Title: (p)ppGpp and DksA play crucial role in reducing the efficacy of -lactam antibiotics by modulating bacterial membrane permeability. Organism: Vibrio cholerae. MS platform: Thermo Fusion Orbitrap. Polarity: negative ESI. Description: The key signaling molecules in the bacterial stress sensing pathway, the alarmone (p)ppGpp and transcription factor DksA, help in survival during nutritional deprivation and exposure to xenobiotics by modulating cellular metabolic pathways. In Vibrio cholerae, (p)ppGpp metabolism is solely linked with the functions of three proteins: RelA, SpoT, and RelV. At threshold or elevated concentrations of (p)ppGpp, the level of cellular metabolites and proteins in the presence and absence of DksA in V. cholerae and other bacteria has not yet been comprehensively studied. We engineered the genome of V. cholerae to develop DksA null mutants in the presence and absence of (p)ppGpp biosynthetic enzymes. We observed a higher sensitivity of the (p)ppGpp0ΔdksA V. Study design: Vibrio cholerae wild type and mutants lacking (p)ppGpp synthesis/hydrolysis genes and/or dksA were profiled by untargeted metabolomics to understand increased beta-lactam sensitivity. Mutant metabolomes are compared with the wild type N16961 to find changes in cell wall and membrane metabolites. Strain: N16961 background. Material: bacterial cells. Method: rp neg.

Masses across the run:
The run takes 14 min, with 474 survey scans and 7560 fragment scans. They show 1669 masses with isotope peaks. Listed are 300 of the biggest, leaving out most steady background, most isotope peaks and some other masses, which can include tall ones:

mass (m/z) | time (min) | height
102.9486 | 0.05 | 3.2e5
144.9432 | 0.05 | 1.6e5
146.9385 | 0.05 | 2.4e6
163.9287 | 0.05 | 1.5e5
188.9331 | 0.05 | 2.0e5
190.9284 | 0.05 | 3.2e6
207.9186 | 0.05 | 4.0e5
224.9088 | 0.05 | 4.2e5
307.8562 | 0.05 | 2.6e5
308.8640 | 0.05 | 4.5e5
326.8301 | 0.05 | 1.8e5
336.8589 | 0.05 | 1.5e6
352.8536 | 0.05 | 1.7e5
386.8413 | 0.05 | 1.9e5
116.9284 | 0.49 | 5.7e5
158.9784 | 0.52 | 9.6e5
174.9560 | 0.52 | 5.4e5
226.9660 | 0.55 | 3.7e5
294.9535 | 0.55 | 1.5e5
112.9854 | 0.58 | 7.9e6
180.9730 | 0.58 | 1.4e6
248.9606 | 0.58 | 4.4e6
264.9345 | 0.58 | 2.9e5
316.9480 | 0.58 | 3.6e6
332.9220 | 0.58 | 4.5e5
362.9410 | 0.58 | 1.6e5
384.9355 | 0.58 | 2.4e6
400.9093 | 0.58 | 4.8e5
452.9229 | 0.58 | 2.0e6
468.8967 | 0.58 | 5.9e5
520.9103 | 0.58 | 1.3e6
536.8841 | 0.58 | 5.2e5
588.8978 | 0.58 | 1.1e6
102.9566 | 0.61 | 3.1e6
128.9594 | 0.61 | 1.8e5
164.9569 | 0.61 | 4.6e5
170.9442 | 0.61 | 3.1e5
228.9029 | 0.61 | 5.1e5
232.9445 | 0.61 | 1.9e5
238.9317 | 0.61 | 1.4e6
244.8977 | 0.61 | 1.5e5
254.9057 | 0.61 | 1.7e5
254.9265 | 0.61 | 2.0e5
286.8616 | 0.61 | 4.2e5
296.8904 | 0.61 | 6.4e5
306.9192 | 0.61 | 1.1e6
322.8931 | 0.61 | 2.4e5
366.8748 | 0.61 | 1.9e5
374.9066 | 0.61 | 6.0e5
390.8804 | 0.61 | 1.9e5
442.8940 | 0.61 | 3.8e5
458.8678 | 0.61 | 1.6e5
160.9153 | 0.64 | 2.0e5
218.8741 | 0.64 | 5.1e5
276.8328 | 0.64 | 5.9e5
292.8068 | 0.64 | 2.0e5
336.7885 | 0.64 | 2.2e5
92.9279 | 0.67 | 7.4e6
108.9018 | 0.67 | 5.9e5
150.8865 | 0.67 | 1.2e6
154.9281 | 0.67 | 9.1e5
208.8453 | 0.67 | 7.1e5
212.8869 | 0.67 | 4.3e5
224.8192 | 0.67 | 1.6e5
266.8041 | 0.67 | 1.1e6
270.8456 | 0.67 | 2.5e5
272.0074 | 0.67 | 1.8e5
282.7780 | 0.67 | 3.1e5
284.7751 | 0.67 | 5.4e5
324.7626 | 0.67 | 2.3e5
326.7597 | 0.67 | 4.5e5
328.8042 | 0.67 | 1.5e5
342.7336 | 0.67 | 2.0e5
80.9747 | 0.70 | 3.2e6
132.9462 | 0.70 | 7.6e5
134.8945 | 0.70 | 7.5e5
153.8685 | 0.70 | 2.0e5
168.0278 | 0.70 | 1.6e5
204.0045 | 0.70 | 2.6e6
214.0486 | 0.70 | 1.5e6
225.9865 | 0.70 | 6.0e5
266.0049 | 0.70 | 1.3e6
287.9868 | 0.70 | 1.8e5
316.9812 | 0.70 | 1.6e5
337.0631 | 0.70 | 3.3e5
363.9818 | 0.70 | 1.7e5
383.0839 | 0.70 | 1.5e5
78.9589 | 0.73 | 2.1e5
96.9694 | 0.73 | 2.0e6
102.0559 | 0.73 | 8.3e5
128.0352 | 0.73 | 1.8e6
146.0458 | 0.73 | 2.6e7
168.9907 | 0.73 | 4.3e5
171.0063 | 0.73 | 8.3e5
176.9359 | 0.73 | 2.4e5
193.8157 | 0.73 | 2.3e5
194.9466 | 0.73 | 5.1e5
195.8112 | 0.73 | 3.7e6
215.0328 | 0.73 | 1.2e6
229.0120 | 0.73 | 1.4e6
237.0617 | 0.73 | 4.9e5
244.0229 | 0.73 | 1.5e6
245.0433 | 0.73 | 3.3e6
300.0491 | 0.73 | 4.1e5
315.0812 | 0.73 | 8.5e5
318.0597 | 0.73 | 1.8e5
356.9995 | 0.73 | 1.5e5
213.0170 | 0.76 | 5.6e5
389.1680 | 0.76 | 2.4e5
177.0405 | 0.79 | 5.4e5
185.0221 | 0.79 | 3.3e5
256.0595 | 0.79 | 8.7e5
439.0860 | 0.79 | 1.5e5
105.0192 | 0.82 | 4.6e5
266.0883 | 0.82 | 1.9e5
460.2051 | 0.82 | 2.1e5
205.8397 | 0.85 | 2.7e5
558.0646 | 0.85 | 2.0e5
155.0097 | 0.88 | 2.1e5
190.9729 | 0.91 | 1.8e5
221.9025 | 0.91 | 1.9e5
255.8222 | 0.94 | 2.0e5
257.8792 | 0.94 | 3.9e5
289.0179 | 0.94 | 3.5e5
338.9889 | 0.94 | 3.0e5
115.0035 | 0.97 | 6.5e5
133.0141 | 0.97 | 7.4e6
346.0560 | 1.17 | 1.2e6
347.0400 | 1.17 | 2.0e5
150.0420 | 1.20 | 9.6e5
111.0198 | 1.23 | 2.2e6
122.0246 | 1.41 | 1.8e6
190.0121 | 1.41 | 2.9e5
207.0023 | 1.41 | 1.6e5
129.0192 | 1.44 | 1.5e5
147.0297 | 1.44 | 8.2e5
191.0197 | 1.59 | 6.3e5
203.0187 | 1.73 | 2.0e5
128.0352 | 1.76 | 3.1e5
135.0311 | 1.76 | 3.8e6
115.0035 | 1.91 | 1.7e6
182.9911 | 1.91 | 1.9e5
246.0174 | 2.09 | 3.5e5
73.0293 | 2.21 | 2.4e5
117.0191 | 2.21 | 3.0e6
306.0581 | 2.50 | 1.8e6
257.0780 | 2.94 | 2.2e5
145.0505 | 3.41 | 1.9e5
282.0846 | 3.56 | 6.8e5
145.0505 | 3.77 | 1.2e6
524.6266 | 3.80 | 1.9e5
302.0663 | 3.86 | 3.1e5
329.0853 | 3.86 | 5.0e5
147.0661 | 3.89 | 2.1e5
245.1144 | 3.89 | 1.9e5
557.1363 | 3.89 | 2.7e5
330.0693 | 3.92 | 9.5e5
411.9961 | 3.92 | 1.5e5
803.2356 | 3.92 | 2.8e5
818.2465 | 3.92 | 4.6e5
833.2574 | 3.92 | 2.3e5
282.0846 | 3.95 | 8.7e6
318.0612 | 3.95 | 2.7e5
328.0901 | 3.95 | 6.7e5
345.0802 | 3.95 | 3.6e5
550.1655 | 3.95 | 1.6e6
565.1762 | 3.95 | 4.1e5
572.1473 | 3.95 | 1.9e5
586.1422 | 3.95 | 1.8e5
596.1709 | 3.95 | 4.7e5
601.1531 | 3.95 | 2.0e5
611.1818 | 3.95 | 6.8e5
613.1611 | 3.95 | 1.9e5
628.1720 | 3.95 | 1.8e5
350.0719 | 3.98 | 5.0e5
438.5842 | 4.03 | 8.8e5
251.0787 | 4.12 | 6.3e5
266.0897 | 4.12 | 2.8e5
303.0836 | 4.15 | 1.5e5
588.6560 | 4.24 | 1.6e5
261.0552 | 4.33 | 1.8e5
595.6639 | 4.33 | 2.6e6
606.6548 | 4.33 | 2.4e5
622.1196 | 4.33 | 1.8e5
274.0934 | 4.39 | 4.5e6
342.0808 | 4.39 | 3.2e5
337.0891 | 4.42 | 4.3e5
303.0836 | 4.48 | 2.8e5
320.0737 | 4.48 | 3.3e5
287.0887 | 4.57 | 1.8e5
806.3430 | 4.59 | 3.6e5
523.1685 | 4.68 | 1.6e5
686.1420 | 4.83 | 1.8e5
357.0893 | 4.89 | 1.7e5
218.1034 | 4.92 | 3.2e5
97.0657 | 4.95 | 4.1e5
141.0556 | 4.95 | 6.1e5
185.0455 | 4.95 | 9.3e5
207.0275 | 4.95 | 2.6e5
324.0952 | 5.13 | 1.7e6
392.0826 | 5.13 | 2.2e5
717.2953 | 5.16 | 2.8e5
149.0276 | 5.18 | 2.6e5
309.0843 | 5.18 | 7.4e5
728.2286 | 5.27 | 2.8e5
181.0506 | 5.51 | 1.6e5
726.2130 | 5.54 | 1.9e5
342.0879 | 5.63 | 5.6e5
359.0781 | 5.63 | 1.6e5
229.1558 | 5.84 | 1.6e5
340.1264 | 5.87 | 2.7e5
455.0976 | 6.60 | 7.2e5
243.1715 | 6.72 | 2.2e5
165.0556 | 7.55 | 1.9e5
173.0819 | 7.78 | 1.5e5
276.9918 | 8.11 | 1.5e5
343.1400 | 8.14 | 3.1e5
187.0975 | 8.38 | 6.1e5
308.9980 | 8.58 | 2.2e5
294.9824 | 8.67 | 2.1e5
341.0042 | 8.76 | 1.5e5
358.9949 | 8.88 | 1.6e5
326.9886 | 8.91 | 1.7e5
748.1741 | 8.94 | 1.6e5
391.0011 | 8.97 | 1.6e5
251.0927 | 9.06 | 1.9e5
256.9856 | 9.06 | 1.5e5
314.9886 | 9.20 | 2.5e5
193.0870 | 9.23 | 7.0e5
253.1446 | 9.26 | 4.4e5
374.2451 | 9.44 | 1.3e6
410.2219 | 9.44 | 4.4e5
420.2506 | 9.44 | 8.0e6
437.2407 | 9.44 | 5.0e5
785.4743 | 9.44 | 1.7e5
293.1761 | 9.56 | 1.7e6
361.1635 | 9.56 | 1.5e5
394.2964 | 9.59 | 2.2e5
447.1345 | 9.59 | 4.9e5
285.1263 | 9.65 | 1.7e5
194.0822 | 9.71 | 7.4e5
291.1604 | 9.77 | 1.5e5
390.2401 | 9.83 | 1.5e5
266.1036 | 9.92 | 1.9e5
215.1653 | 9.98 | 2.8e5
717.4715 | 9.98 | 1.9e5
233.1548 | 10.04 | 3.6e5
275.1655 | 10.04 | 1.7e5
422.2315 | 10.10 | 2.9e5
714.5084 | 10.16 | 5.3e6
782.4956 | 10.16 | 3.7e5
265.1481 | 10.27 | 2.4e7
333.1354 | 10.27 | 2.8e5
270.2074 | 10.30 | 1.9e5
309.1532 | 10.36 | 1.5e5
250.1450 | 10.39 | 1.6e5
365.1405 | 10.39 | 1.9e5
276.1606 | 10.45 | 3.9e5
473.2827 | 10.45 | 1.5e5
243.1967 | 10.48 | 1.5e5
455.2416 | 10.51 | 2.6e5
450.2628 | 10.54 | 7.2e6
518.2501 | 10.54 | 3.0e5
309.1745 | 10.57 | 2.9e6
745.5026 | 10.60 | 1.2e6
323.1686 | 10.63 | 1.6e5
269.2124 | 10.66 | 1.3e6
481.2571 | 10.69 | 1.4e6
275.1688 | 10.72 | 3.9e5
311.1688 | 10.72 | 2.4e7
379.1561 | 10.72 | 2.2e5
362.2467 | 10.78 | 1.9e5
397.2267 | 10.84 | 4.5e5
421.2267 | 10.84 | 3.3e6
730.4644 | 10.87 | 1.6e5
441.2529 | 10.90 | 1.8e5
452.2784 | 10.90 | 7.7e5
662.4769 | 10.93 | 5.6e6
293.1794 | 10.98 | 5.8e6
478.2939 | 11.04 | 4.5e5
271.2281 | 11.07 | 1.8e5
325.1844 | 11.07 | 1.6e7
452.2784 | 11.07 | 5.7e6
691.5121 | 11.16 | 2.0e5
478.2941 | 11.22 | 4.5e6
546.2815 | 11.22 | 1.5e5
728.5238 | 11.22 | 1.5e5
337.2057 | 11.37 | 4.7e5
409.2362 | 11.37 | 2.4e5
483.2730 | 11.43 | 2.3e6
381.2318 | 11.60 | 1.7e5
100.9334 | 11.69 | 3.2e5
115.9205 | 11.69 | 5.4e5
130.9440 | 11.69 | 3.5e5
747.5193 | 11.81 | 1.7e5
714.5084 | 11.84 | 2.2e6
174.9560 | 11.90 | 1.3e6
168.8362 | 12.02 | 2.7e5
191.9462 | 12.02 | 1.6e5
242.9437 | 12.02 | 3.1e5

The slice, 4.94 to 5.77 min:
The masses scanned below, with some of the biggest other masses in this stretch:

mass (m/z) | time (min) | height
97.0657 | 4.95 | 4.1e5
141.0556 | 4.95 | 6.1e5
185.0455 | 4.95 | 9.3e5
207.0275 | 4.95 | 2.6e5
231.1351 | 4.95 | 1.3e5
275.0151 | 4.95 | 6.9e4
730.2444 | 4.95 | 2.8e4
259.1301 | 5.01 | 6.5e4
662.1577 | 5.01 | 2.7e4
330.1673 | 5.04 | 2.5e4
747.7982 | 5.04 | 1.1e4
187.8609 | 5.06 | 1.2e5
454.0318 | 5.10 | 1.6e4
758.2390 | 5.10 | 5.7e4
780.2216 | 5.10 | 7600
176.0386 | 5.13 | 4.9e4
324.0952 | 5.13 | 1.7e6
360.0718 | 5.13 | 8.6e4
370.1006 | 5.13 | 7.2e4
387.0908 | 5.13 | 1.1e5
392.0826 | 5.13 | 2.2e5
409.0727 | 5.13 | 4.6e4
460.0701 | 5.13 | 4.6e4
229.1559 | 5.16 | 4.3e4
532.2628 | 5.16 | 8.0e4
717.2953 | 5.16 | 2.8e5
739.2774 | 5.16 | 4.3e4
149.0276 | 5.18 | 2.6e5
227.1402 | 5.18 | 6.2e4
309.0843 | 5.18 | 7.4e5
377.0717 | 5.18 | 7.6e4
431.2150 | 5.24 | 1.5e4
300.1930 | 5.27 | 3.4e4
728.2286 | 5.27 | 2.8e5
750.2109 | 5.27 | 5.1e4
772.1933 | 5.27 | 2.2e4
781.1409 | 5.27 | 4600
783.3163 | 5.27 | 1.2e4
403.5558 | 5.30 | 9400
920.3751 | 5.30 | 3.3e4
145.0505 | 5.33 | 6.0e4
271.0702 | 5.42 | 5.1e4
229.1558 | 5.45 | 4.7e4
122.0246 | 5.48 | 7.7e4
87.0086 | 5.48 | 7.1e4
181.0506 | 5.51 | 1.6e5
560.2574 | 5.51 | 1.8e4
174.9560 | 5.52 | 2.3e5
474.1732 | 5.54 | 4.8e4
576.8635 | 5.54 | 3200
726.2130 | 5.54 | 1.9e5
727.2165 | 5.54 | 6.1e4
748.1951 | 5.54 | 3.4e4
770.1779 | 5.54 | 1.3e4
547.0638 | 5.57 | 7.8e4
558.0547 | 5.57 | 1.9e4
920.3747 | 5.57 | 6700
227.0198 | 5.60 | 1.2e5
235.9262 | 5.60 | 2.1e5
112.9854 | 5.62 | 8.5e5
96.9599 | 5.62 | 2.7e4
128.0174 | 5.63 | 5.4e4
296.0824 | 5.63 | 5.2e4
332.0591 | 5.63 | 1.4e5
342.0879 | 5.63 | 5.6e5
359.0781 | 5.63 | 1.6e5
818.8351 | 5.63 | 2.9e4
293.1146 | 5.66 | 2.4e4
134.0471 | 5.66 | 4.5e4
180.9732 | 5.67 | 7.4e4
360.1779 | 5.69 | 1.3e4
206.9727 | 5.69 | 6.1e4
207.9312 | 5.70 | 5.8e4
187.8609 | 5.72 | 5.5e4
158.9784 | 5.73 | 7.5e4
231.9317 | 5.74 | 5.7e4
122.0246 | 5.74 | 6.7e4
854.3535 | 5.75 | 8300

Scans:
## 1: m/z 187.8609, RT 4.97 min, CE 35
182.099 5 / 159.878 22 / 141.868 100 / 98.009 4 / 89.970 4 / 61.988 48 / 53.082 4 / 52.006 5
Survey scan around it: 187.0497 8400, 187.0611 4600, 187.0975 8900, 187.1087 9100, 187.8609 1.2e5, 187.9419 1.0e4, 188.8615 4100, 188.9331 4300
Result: Reads as inorganic or metal-containing ion. This scan alone may not settle the call.

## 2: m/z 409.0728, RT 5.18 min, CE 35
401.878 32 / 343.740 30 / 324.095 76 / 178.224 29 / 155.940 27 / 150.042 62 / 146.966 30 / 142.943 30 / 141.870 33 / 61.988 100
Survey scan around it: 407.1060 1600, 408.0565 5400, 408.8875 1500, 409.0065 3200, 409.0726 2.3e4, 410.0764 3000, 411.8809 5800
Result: Reads as inorganic or metal-containing ion.

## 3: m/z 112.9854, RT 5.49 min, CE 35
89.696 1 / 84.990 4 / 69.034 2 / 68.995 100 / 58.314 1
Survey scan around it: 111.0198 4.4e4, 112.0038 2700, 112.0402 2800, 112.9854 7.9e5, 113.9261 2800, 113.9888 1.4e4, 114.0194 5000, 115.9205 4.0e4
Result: [M-H]- of C2HF3O2, probably Trifluoroacetic acid, O=C(O)C(F)(F)F. Likely class: Carboxylic acids and derivatives.
Possible structures for C2HF3O2 [M-H]- (probability):
  Trifluoroacetic acid, O=C(O)C(F)(F)F, p=81%
  something else, p=19%

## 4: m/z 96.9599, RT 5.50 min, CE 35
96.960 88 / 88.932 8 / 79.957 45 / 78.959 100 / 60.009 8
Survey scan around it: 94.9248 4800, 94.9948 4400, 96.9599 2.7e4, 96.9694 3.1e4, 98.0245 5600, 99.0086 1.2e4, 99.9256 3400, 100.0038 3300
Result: Reads as inorganic or metal-containing ion. The spectrum may be mixed.

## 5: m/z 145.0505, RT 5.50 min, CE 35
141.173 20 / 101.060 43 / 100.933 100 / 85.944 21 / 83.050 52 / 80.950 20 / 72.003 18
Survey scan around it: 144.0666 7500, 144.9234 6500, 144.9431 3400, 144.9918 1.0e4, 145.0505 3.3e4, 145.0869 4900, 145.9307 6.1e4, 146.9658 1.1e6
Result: The ion is C6H9O4-. Much of the strong signal is not assigned to this ion.

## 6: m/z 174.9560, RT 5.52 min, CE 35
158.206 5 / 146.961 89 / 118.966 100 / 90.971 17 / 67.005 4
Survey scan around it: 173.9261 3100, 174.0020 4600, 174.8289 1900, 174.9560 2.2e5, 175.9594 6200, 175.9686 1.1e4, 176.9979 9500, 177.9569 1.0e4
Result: Probably not a sample metabolite as such: calcium adduct ion, CaC3H3O6-.

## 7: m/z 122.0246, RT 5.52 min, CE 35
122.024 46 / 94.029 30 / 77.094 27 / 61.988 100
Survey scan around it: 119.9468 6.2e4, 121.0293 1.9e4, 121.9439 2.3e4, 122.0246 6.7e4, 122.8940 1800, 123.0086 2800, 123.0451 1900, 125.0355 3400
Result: Best ion formula, uncertain: C6H4NO2-. This scan alone may not settle the call. Much of the strong signal is not assigned to this ion.

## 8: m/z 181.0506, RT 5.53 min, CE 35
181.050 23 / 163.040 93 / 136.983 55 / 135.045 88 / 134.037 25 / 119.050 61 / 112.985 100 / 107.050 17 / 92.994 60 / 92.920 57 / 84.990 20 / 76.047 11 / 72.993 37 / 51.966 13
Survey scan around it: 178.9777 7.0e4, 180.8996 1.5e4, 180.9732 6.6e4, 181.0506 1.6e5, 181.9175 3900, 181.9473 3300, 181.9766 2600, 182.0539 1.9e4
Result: The ion is C9H9O4-.

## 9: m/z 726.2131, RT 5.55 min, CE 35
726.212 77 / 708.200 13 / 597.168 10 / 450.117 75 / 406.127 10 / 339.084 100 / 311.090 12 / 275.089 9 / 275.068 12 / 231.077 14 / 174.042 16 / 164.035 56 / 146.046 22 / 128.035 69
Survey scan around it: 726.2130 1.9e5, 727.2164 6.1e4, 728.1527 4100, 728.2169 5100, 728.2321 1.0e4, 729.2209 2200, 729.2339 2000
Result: Tentatively Nc1nc2ncc(CN(C=O)c3ccc(C(=O)NC(CCC(=O)NC(CCC(=O)NC(CCC(=O)O)C(=O)O)C(=O)O)C(=O)O)cc3)nc2c(=O)[nH]1 (C30H33N9O13, [M-H]-). Likely class: Carboxylic acids and derivatives.
Possible structures for C30H33N9O13 [M-H]- (probability):
  Nc1nc2ncc(CN(C=O)c3ccc(C(=O)NC(CCC(=O)NC(CCC(=O)NC(CCC(=O)O)C(=O)O)C(=O)O)C(=O)O)cc3)nc2c(=O)[nH]1, p=53%
  something else, p=47%

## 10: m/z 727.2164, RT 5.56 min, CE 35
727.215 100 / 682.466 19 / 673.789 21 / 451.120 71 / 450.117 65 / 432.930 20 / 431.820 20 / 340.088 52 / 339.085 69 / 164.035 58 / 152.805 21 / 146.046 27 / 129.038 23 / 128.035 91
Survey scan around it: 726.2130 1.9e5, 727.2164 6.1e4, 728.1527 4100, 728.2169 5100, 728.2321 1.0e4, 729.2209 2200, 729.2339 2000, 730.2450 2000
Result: Ion C30H32N9O13-, likely [M-H]- of C30H33N9O13; structure open. What was isolated is the M+1 isotope of that ion.

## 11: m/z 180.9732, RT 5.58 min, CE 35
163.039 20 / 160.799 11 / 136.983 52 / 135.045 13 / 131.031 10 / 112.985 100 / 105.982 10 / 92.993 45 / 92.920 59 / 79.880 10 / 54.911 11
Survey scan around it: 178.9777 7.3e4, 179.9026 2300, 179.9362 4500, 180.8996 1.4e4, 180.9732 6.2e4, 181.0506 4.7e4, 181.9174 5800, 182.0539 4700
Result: Reads as inorganic or metal-containing ion. The spectrum may be mixed.

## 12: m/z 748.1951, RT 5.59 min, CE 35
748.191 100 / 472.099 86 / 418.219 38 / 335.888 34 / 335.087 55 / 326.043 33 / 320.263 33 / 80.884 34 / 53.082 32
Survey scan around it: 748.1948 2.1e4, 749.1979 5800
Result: Elutes with scan 9, and the two masses fit one molecule, C30H33N9O13, as [M-H]- there and [M+Na-2H]- here. That would make the ion C30H31N9NaO13-.

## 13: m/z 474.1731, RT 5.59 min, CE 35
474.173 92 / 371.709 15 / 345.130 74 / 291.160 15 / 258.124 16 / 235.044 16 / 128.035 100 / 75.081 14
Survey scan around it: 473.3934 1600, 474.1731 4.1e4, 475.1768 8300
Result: Ranked ion formulas (unconfirmed): C19H28N3O11- 0.36. Neutral losses: C5H7NO3 to 345.130.

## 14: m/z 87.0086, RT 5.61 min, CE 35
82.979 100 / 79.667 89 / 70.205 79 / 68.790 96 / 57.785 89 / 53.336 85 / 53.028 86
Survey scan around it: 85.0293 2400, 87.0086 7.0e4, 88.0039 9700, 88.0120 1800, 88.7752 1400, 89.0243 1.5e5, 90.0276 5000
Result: The ion is C3H3O3-. May be an in-source fragment. Much of the strong signal is not assigned to this ion.

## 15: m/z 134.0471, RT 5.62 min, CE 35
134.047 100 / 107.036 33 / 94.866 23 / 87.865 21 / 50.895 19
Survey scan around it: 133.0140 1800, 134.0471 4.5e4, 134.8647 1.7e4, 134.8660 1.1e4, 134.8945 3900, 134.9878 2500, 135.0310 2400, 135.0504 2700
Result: Best ion formula, uncertain: C5H4N5-.

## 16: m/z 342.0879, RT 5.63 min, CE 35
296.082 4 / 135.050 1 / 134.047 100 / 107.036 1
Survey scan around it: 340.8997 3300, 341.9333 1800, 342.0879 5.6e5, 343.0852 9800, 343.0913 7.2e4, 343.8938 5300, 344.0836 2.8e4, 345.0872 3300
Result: Assigned product ions: 296.082 C11H14N5O3S-, 134.047 C5H4N5-. [M+HCOO]- of C11H15N5O3S, probably 5'-methylthioadenosine, CSCC1OC(n2cnc3c(N)ncnc32)C(O)C1O.
Possible structures for C11H15N5O3S [M+HCOO]- (probability):
  5'-methylthioadenosine, CSCC1OC(n2cnc3c(N)ncnc32)C(O)C1O, p=82%
  something else, p=18%

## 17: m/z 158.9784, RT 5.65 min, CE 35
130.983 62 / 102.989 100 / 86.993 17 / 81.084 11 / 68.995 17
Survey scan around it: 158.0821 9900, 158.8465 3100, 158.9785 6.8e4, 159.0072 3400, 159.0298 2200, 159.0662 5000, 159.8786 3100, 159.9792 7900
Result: Probably not a sample metabolite as such: magnesium adduct ion, MgC3H3O6-.

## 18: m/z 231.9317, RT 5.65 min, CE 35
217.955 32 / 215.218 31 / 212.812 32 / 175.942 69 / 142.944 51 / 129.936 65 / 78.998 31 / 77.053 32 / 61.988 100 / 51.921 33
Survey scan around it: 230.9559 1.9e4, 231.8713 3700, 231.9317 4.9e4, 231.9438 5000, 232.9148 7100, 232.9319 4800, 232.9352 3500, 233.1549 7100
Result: Reads as inorganic or metal-containing ion.

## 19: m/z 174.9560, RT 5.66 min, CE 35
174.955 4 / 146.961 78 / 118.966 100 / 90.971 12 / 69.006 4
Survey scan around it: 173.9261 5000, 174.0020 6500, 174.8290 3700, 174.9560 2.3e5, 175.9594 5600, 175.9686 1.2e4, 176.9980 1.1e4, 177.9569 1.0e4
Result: Probably not a sample metabolite as such: calcium adduct ion, CaC3H3O6-.

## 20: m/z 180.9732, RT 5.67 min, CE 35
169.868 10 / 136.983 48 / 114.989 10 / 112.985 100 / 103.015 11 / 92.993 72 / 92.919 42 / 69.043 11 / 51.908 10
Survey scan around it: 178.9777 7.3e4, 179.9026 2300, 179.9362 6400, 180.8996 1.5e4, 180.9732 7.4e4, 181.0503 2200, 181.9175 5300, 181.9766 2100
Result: Reads as inorganic or metal-containing ion.

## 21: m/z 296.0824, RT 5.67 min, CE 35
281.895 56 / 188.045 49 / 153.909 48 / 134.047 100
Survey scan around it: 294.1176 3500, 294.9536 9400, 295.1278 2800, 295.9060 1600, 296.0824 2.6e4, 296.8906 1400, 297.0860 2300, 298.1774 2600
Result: Comes out with scan 16, and together they fit one molecule, C11H15N5O3S, as [M+HCOO]- there and [M-H]- here. [M-H]- of C11H15N5O3S; a weak lead is 5'-methylthioadenosine, CSCC1OC(n2cnc3c(N)ncnc32)C(O)C1O or something close to it.

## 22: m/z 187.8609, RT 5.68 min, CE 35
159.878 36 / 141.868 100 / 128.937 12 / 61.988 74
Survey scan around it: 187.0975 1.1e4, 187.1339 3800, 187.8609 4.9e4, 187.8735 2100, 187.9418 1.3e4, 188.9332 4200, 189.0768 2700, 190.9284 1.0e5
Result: Reads as inorganic or metal-containing ion.

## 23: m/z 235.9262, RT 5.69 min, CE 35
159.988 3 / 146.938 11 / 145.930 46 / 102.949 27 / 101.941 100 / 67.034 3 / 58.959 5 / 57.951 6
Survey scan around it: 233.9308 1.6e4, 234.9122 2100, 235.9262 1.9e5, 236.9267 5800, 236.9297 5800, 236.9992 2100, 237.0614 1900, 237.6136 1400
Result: Reads as inorganic or metal-containing ion.

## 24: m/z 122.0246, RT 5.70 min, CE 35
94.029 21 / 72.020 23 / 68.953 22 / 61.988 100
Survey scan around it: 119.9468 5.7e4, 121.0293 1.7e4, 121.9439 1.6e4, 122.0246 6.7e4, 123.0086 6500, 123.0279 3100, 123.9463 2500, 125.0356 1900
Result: Best ion formula, uncertain: C6H4NO2-. This scan alone may not settle the call. Much of the strong signal is not assigned to this ion.

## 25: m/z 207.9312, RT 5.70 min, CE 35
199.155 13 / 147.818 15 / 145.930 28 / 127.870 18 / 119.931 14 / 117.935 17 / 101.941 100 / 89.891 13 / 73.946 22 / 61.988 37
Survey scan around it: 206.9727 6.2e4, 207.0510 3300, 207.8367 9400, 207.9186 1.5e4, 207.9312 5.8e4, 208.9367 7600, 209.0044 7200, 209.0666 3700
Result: Reads as inorganic or metal-containing ion.

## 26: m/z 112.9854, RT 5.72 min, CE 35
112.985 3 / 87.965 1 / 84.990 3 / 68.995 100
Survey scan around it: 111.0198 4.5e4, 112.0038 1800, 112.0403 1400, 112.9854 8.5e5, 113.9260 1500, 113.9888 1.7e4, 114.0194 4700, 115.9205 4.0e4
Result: Tentatively Trifluoroacetic acid, O=C(O)C(F)(F)F (C2HF3O2, [M-H]-). Likely class: Carboxylic acids and derivatives.
Possible structures for C2HF3O2 [M-H]- (probability):
  Trifluoroacetic acid, O=C(O)C(F)(F)F, p=58%
  something else, p=42%

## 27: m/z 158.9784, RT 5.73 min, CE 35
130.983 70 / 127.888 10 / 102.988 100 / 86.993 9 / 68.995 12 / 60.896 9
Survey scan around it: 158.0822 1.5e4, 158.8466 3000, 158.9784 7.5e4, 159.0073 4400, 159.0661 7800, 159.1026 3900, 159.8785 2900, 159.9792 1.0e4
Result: Probably not a sample metabolite as such: magnesium adduct ion, MgC3H3O6-. This scan alone may not settle the call.

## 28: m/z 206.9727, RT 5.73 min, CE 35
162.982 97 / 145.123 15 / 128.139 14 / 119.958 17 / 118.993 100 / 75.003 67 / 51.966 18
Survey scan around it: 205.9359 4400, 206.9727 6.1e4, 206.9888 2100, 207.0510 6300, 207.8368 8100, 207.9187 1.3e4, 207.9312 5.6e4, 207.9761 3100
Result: Reads as inorganic or metal-containing ion. This scan alone may not settle the call.

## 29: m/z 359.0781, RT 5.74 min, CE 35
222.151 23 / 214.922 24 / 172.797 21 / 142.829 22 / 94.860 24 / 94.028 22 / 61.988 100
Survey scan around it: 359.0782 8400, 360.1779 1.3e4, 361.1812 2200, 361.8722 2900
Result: Elutes with scan 16, and together they fit one molecule, C11H15N5O3S, as [M+HCOO]- there and [M+NO3]- here. Without that clue: Reads as inorganic or metal-containing ion.

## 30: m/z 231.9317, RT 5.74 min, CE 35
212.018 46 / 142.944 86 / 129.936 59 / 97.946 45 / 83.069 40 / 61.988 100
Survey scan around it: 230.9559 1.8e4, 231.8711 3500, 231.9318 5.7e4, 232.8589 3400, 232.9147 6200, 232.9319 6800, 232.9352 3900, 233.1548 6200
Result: Reads as inorganic or metal-containing ion.

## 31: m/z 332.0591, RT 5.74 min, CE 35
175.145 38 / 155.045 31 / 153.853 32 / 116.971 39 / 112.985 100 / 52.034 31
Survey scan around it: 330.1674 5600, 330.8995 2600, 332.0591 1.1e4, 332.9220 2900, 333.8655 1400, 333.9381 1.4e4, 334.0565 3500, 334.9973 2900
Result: Comes out with scan 16, and together they fit one molecule, C11H15N5O3S, as [M+HCOO]- there and [M+Cl]- here. That would make the ion C11H15ClN5O3S-.

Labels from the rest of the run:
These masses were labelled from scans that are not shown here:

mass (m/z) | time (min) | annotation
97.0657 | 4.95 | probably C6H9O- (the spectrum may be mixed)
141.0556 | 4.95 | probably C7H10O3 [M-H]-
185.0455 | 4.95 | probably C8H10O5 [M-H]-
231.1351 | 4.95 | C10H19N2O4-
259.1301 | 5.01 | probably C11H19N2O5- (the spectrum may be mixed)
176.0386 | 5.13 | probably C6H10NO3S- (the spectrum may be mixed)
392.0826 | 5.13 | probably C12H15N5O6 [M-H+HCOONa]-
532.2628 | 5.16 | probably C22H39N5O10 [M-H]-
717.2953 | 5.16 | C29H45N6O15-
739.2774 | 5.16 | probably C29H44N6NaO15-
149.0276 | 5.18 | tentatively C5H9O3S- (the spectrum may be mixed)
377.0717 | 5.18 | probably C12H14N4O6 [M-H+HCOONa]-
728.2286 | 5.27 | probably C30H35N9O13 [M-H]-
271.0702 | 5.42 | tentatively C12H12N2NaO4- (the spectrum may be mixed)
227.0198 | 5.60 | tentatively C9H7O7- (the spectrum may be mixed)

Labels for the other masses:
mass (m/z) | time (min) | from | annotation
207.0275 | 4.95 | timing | probably [M+Na-2H]- of the molecule that gives 185.0455 (C8H10O5)
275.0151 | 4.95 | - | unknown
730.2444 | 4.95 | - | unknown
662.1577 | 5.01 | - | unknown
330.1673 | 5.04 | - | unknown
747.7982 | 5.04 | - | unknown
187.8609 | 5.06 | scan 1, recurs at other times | probably an inorganic or metal-containing ion (perhaps background, or a peak's tail)
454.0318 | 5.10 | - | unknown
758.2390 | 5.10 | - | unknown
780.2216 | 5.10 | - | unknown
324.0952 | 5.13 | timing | probably [M-H]- of the molecule that gives 392.0826 (C12H15N5O6)
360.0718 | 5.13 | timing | probably [M+Cl]- of the molecule that gives 392.0826 (C12H15N5O6)
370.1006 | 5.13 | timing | probably [M+HCOO]- of the molecule that gives 392.0826 (C12H15N5O6)
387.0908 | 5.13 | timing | probably [M+NO3]- of the molecule that gives 392.0826 (C12H15N5O6)
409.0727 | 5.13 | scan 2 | probably an inorganic or metal-containing ion
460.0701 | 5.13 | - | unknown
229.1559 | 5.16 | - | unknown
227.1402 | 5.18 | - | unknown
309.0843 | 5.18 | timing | probably [M-H]- of the molecule that gives 377.0717 (C12H14N4O6)
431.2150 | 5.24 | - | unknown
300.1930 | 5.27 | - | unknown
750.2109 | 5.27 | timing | probably [M+Na-2H]- of the molecule that gives 728.2286 (C30H35N9O13)
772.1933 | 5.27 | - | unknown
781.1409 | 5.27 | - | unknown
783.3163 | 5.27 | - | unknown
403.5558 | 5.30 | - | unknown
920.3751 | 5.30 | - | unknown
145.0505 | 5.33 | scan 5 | probably C6H9O4- (the spectrum may be mixed)
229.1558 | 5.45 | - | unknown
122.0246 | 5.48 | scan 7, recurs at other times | tentatively C6H4NO2- (the spectrum may be mixed) (perhaps background, or a peak's tail)
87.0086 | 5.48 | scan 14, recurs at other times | probably C3H3O3- (the spectrum may be mixed) (perhaps background, or a peak's tail)
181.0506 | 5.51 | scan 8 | probably C9H9O4-
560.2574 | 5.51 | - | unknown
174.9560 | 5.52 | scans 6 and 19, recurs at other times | probably a calcium adduct ion (perhaps background, or a peak's tail)
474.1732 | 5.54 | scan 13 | unknown
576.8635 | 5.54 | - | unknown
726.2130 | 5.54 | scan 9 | tentatively Nc1nc2ncc(CN(C=O)c3ccc(C(=O)NC(CCC(=O)NC(CCC(=O)NC(CCC(=O)O)C(=O)O)C(=O)O)C(=O)O)cc3)nc2c(=O)[nH]1, C30H33N9O13 [M-H]-
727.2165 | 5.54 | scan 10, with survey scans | probably an isotope peak of 726.2130
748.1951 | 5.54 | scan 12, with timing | probably [M+Na-2H]- of the molecule that gives 726.2130 (C30H33N9O13)
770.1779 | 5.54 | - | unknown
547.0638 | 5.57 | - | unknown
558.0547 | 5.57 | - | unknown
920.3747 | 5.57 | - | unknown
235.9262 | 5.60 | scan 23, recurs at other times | probably an inorganic or metal-containing ion (perhaps background, or a peak's tail)
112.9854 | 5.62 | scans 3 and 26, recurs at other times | likely Trifluoroacetic acid, C2HF3O2 [M-H]-, usually a lab contaminant (perhaps background, or a peak's tail)
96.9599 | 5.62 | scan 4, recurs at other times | probably an inorganic or metal-containing ion (perhaps background, or a peak's tail)
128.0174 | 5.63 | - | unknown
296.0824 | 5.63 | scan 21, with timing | probably [M-H]- of the molecule that gives 342.0879 (likely 5'-methylthioadenosine)
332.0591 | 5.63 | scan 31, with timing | probably [M+Cl]- of the molecule that gives 342.0879 (likely 5'-methylthioadenosine)
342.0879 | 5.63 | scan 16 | likely 5'-methylthioadenosine, C11H15N5O3S [M+HCOO]-
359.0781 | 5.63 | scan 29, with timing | probably [M+NO3]- of the molecule that gives 342.0879 (likely 5'-methylthioadenosine)
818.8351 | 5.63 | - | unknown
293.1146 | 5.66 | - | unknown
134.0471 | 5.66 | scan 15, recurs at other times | tentatively C5H4N5- (perhaps background, or a peak's tail)
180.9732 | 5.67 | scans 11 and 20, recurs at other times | probably an inorganic or metal-containing ion (perhaps background, or a peak's tail)
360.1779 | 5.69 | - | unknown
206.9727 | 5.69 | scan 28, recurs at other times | probably an inorganic or metal-containing ion (perhaps background, or a peak's tail)
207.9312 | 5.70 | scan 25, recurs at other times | probably an inorganic or metal-containing ion (perhaps background, or a peak's tail)
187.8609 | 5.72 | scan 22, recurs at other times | probably an inorganic or metal-containing ion (perhaps background, or a peak's tail)
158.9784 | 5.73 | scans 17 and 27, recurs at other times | probably a magnesium adduct ion (perhaps background, or a peak's tail)
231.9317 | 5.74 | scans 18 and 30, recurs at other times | probably an inorganic or metal-containing ion (perhaps background, or a peak's tail)
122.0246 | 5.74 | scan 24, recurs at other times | tentatively C6H4NO2- (the spectrum may be mixed) (perhaps background, or a peak's tail)
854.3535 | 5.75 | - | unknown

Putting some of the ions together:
- At 4.95 min, 2 masses probably come from one molecule, C8H10O5: 185.0455 [M-H]- and 207.0275 [M+Na-2H]-.
- At 5.13 min, 5 masses probably come from one molecule, C12H15N5O6: 392.0826 [M-H+HCOONa]-, 324.0952 [M-H]-, 370.1006 [M+HCOO]-, 360.0718 [M+Cl]- and 387.0908 [M+NO3]-.
- At 5.18 min, 2 masses probably come from one molecule, C12H14N4O6: 377.0717 [M-H+HCOONa]- and 309.0843 [M-H]-.
- At 5.27 min, 2 masses probably come from one molecule, C30H35N9O13: 728.2286 [M-H]- and 750.2109 [M+Na-2H]-.
- At 5.54 min, 2 masses probably come from one molecule, tentatively Nc1nc2ncc(CN(C=O)c3ccc(C(=O)NC(CCC(=O)NC(CCC(=O)NC(CCC(=O)O)C(=O)O)C(=O)O)C(=O)O)cc3)nc2c(=O)[nH]1 (C30H33N9O13): 726.2130 [M-H]- and 748.1951 [M+Na-2H]-.
- At 5.63 min, 4 masses probably come from one molecule, likely 5'-methylthioadenosine (C11H15N5O3S): 342.0879 [M+HCOO]-, 296.0824 [M-H]-, 332.0591 [M+Cl]- and 359.0781 [M+NO3]-.